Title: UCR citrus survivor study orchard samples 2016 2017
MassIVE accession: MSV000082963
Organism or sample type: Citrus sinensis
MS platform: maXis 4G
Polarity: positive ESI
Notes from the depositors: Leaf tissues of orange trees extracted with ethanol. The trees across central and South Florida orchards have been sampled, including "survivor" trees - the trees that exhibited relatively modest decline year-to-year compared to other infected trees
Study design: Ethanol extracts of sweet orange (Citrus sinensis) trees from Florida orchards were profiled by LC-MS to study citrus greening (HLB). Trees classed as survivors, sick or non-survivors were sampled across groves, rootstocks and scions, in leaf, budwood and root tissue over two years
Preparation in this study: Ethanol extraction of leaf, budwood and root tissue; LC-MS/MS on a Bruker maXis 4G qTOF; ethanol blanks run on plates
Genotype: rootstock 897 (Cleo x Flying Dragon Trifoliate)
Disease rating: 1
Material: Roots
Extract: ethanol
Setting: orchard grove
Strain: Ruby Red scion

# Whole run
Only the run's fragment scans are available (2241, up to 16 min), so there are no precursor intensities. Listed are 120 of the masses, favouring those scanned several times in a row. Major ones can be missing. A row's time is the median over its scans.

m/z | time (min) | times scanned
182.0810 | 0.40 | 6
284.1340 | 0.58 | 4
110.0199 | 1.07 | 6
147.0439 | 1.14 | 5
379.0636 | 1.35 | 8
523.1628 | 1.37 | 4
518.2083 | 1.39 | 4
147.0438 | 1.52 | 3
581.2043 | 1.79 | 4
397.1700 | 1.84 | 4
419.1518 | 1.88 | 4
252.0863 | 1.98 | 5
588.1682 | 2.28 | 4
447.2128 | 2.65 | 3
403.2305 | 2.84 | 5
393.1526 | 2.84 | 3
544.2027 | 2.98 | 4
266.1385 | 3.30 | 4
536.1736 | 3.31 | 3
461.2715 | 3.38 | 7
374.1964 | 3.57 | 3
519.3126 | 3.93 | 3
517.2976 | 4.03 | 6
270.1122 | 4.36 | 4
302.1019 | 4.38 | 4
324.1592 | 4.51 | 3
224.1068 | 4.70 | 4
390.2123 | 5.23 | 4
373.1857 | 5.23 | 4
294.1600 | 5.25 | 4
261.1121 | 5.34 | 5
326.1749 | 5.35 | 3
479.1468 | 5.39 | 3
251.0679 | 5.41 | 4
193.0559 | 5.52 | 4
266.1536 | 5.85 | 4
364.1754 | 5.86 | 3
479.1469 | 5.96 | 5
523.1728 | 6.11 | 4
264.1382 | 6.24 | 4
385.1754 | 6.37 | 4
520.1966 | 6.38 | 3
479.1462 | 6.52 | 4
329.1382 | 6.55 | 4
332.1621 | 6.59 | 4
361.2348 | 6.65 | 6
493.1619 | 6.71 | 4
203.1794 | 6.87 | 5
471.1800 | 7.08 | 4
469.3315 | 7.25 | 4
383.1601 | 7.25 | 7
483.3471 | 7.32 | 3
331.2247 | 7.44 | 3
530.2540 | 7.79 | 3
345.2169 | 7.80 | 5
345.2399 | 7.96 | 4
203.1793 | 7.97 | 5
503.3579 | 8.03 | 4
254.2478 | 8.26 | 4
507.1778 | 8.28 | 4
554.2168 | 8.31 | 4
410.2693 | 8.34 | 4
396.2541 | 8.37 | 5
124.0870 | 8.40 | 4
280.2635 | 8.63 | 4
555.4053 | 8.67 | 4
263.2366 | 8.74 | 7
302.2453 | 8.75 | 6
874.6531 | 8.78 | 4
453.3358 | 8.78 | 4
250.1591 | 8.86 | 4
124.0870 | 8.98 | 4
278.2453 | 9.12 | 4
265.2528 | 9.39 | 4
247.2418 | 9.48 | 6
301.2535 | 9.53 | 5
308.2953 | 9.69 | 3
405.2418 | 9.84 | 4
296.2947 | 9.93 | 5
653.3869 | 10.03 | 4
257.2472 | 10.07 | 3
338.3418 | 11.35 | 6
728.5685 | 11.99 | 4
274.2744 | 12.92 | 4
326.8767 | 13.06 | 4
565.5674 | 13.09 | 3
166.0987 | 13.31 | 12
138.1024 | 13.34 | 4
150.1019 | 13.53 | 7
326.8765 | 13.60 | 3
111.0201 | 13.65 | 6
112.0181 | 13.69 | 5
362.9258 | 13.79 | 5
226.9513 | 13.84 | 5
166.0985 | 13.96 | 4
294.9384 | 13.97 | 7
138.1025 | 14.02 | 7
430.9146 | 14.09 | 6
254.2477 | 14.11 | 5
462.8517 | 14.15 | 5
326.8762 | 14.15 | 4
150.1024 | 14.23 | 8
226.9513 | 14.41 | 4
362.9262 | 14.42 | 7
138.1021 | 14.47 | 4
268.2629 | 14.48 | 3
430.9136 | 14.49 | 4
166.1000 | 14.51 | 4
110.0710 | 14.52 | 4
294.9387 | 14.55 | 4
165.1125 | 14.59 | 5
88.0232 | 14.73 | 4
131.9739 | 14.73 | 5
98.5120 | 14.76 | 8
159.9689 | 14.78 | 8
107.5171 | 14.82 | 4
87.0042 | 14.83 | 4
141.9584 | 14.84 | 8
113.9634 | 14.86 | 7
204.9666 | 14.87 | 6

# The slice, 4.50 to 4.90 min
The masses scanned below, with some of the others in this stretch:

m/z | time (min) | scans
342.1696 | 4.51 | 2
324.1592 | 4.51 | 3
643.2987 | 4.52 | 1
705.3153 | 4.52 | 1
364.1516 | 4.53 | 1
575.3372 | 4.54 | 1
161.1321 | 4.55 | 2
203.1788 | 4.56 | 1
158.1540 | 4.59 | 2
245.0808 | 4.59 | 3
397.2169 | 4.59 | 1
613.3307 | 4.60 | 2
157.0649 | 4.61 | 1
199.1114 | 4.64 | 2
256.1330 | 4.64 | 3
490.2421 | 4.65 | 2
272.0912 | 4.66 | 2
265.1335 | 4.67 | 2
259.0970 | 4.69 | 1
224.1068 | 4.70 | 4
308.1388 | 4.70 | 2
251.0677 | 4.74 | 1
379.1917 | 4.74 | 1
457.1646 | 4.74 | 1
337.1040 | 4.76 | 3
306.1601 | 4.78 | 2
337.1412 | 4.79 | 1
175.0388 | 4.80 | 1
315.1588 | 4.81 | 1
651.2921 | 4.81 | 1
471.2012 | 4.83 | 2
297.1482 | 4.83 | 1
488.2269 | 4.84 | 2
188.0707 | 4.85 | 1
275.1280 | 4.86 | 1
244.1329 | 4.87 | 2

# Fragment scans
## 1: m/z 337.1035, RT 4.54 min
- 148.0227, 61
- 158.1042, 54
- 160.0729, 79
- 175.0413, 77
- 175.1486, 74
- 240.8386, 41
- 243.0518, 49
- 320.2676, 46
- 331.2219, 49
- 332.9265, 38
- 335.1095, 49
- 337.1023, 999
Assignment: Tentative composition C18H18NaO5+. Another ion of the same compound would help confirm this.

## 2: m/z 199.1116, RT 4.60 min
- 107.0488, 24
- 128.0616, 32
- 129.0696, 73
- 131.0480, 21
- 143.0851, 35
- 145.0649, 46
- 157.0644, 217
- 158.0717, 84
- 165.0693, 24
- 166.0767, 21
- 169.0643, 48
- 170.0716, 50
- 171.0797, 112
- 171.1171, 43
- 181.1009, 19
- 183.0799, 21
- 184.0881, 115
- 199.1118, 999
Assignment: Ion formula C14H15O+; adduct and structure open. Confidence 1.00.
Fragment ions: 107.0488 = C7H7O+ | 128.0616 = C10H8+• | 129.0696 = C10H9+ | 131.0480 = C9H7O+ | 143.0851 = C11H11+ | 145.0649 = C10H9O+ | 157.0644 = C11H9O+ | 158.0717 = C11H10O+• | 165.0693 = C13H9+ | 169.0643 = C12H9O+ | 170.0716 = C12H10O+• | 171.0797 = C12H11O+ | 171.1171 = C13H15+ | 181.1009 = C14H13+ | 183.0799 = C13H11O+ | 184.0881 = C13H12O+• | 199.1118 = C14H15O+ precursor

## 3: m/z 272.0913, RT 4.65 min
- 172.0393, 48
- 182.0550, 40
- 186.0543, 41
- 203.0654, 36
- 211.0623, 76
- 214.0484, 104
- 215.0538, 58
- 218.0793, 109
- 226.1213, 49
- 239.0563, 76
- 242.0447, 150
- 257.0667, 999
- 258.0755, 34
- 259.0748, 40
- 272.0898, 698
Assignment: Likely formula C15H13NO4 ([M+H]+, ion C15H14NO4+).

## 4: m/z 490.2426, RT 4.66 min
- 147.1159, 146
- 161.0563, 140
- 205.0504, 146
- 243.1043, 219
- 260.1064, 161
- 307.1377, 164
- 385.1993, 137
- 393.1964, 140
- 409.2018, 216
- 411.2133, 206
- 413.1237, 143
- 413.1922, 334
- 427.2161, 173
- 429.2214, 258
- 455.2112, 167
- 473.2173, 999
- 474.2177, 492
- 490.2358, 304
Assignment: Tentative composition C26H36NO8+.

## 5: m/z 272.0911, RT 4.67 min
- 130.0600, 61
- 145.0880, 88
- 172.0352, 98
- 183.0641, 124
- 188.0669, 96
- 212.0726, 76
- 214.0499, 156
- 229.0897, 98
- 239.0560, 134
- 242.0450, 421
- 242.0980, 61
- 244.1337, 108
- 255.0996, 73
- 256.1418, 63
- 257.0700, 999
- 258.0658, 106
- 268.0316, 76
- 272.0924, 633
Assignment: Ion formula C15H14NO4+; adduct and structure open. This scan alone may not settle the call.

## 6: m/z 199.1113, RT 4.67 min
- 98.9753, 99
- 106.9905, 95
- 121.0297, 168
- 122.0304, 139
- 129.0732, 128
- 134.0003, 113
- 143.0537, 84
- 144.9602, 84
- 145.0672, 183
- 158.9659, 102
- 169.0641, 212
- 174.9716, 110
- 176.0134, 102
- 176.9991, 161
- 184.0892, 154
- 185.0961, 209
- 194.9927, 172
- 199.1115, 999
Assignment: Tentative composition C14H15O+. This scan alone may not settle the call.

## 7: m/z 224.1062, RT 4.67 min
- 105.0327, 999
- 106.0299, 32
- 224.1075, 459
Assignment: Ion formula C15H14NO+; adduct and structure open. This scan alone may not settle the call. Confidence 0.97.
Fragment ions: 105.0327 = C7H5O+ | 224.1075 = C15H14NO+ precursor

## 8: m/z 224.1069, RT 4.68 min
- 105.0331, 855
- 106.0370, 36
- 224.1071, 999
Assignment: Ion formula C15H14NO+; adduct and structure open. This scan alone may not settle the call. Confidence 0.98.
Fragment ions: 105.0331 = C7H5O+ | 224.1071 = C15H14NO+ precursor

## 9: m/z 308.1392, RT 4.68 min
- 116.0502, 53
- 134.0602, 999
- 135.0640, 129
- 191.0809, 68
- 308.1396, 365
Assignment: Likely formula C18H17N3O2 ([M+H]+, ion C18H18N3O2+). Confidence 0.85.
Fragment ions: 116.0502 = C8H6N+ | 134.0602 = C8H8NO+ | 191.0809 = C10H11N2O2+ | 308.1396 = C18H18N3O2+ precursor
Structure candidates for C18H17N3O2 [M+H]+, most likely first: CNc1ccccc1C(=O)NCC(=O)c1c[nH]c2ccccc12 (in silico) 0.14 | Anitrazafen, COc1ccc(-c2nnc(C)nc2-c2ccc(OC)cc2)cc1 0.06 | not listed 0.80

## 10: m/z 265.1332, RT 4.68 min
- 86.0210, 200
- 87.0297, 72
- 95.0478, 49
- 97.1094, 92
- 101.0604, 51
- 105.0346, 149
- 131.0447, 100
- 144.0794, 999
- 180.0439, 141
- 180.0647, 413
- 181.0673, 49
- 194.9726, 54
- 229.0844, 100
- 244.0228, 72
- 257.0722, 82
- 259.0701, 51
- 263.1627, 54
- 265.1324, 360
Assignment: Ion formula C17H17N2O+; adduct and structure open. This scan alone may not settle the call.

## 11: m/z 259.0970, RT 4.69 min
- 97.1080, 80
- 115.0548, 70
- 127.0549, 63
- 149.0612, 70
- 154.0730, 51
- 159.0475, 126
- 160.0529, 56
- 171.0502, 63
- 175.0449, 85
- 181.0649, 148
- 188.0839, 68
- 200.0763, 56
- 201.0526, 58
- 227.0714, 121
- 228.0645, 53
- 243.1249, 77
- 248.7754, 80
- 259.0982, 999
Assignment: Precursor loses CH4O to 227.0714, C5H8O4 to 127.0549. No formula scored well. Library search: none.

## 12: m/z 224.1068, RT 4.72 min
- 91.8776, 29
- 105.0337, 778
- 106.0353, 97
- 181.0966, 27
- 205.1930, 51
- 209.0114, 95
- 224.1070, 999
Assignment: Ion formula C15H14NO+; adduct and structure open. This scan alone may not settle the call. Confidence 0.98.
Fragment ions: 105.0337 = C7H5O+ | 224.1070 = C15H14NO+ precursor

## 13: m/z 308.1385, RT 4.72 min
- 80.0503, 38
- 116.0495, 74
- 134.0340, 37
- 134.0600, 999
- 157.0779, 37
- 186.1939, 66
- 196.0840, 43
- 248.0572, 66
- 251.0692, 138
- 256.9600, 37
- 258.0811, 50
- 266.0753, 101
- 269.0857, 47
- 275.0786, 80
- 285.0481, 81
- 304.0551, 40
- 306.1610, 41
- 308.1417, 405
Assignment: Likely formula C18H17N3O2 ([M+H]+, ion C18H18N3O2+). This scan alone may not settle the call. Confidence 0.74.
Fragment ions: 116.0495 = C8H6N+ | 134.0600 = C8H8NO+ | 251.0692 = C14H9N3O2+• | 308.1417 = C18H18N3O2+ precursor
Structure candidates for C18H17N3O2 [M+H]+, most likely first: Anitrazafen, COc1ccc(-c2nnc(C)nc2-c2ccc(OC)cc2)cc1 0.31 | not listed 0.69

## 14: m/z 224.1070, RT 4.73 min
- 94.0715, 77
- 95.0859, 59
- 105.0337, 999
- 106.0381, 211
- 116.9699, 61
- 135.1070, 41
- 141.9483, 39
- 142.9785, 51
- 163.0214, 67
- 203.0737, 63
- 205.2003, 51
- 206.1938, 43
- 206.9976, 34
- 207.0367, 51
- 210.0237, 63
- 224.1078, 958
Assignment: Ion formula C15H14NO+; adduct and structure open. This scan alone may not settle the call. Confidence 0.98.
Fragment ions: 105.0337 = C7H5O+ | 224.1078 = C15H14NO+ precursor

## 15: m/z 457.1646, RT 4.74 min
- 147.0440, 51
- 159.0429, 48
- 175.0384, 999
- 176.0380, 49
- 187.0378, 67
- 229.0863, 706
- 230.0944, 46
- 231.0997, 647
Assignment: Tentative composition C28H25O6+. Another ion of the same compound would help confirm this. Confidence 0.60.
Fragment ions: 147.0440 = C9H7O2+ | 159.0429 = C10H7O2+ | 175.0384 = C10H7O3+ | 187.0378 = C11H7O3+ | 229.0863 = C14H13O3+

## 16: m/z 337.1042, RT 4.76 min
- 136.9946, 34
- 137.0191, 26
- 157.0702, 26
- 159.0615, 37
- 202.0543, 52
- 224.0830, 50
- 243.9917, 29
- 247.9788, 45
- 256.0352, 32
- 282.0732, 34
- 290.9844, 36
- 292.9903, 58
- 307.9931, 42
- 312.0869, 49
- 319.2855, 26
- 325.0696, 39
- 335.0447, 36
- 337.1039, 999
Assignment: Ion formula C18H18NaO5+; adduct and structure open. Another ion of the same compound would help confirm this.

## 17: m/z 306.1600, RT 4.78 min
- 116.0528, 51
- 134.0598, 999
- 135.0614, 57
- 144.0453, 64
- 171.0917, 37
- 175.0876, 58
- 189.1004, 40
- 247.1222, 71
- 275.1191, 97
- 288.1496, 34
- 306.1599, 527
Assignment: Likely formula C19H19N3O ([M+H]+, ion C19H20N3O+). This scan alone may not settle the call. Confidence 0.73.
Fragment ions: 134.0598 = C8H8NO+ | 247.1222 = C17H15N2+ | 306.1599 = C19H20N3O+ precursor
Structure candidates for C19H19N3O [M+H]+, most likely first: Goshuyuamide I, CNc1ccccc1C(=O)N1CCc2c([nH]c3ccccc23)C1 0.26 | CN1c2ccccc2C(=O)N2CCC3c4ccccc4NC3C21 0.06 | tris(4-aminophenyl)methanol, Nc1ccc(C(O)(c2ccc(N)cc2)c2ccc(N)cc2)cc1 0.05 | not listed 0.63

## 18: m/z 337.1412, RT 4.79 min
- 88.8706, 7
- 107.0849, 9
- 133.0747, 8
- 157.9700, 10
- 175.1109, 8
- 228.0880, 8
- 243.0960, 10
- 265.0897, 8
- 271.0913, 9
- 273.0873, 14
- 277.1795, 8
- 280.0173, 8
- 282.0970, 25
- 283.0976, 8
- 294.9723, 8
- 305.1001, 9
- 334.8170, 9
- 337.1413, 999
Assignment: Ion formula C19H22NaO4+; adduct and structure open. Another ion of the same compound would help confirm this.

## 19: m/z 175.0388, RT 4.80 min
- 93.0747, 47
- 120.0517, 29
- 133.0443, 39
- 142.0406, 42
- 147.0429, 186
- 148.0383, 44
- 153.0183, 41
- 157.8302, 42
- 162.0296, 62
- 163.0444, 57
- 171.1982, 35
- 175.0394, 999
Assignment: Likely formula C10H6O3 ([M+H]+, ion C10H7O3+).

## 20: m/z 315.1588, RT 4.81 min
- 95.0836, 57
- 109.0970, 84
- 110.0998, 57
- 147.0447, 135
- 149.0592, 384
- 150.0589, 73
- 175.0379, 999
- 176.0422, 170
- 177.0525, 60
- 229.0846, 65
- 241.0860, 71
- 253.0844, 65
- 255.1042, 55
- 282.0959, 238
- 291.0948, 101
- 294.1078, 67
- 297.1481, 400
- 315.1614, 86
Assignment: Likely formula C19H22O4 ([M+H]+, ion C19H23O4+). Confidence 0.81.
Fragment ions: 147.0447 = C9H7O2+ | 149.0592 = C9H9O2+ | 175.0379 = C10H7O3+ | 229.0846 = C14H13O3+ | 241.0860 = C15H13O3+ | 297.1481 = C19H21O3+ | 315.1614 = C19H23O4+ precursor

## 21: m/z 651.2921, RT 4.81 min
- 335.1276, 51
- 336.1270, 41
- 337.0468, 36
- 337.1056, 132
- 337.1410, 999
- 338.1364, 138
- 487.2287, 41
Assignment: Elutes with scan 20, and together they fit one molecule, C19H22O4, as [M+H]+ there and [2M+Na]+ here. So this ion is probably C38H44NaO8+.
Fragment ions: 335.1276 = C21H19O4+ | 337.1056 = C20H17O5+ | 337.1410 = C19H22NaO4+ | 338.1364 = C17H22O7+• | 487.2287 = C25H36NaO8+

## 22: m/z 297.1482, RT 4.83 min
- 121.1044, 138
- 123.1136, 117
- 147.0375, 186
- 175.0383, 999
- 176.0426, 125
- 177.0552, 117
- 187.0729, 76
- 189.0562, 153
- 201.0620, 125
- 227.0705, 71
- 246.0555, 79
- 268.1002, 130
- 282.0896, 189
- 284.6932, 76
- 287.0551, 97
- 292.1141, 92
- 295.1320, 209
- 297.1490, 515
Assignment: Appears at about the same time as scan 20, and together they fit one molecule, C19H22O4, as [M+H]+ there and [M+H-H2O]+ here. So this ion is probably C19H21O3+.

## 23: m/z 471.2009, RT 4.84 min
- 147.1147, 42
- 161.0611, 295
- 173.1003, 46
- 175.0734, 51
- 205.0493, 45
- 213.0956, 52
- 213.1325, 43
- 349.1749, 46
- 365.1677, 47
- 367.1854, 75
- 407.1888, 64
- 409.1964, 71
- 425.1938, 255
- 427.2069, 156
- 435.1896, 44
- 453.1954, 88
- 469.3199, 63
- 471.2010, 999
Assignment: Ion formula C26H31O8+; adduct and structure open.

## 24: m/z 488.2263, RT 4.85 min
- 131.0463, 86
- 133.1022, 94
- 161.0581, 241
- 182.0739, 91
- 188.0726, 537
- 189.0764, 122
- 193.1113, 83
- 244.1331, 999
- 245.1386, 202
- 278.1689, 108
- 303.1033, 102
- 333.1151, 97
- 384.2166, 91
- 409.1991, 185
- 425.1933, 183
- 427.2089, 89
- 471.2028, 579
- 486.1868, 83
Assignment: Tentative composition C26H34NO8+. This scan alone may not settle the call.

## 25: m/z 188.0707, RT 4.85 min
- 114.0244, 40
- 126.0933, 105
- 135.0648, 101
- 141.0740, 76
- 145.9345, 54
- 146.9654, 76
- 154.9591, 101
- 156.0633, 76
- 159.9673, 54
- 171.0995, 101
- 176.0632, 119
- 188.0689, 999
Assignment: Tentative composition C11H10NO2+. This scan alone may not settle the call.

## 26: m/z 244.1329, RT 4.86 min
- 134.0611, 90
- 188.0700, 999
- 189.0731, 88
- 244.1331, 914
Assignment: Likely formula C15H17NO2 ([M+H]+, ion C15H18NO2+). Confidence 0.99. Class: Quinolines and derivatives.
Fragment ions: 188.0700 = C11H10NO2+ | 244.1331 = C15H18NO2+ precursor
Structure candidates for C15H17NO2 [M+H]+, most likely first: Cn1c(=O)c2c(c3ccccc31)OC(C)(C)CC2 0.20 | not listed 0.80

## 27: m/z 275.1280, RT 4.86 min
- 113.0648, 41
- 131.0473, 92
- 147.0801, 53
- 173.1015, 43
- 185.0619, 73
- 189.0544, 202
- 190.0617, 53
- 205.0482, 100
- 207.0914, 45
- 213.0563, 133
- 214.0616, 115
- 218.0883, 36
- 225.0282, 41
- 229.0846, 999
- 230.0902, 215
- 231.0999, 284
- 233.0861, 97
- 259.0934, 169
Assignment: Tentative composition C16H19O4+. Confidence 0.60.
Fragment ions: 147.0801 = C10H11O+ | 189.0544 = C11H9O3+ | 214.0616 = C13H10O3+• | 229.0846 = C14H13O3+

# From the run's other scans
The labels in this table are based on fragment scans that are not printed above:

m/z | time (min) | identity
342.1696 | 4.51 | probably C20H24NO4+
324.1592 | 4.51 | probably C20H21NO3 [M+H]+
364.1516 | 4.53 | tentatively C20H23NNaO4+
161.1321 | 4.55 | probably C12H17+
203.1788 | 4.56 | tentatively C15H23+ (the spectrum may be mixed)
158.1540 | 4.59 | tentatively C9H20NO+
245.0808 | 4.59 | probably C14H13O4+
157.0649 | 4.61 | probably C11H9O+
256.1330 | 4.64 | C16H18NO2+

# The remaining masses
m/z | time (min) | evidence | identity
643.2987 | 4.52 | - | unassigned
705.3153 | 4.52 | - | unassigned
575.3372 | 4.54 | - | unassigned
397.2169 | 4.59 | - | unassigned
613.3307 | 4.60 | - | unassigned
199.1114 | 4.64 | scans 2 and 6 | C14H15O+
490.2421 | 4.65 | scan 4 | tentatively C26H36NO8+
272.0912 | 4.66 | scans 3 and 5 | probably C15H13NO4 [M+H]+
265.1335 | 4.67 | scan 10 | probably C17H17N2O+
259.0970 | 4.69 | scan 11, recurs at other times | unassigned (perhaps background, or a peak's tail)
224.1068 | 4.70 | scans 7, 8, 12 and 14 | probably C15H14NO+
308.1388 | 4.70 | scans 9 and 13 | probably C18H17N3O2 [M+H]+
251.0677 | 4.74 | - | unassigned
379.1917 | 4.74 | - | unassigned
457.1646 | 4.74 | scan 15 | tentatively C28H25O6+
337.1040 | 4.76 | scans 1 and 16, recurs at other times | tentatively C18H18NaO5+ (perhaps background, or a peak's tail)
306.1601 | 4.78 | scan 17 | probably C19H19N3O [M+H]+
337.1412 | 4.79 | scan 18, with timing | probably [M+Na]+ of the molecule that gives 315.1588 (C19H22O4)
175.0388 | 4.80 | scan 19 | probably C10H6O3 [M+H]+
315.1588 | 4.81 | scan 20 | probably C19H22O4 [M+H]+
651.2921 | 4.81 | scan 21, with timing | probably [2M+Na]+ of the molecule that gives 315.1588 (C19H22O4)
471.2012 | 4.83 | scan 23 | probably C26H31O8+
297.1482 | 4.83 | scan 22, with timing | probably [M+H-H2O]+ of the molecule that gives 315.1588 (C19H22O4)
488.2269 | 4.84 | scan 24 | tentatively C26H34NO8+
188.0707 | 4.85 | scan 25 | tentatively C11H10NO2+
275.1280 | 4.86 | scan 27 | tentatively C16H19O4+
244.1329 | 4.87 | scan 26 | probably C15H17NO2 [M+H]+

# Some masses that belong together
- At 4.81 min, 4 masses probably come from one molecule, C19H22O4: 315.1588 [M+H]+, 337.1412 [M+Na]+, 297.1482 [M+H-H2O]+ and 651.2921 [2M+Na]+.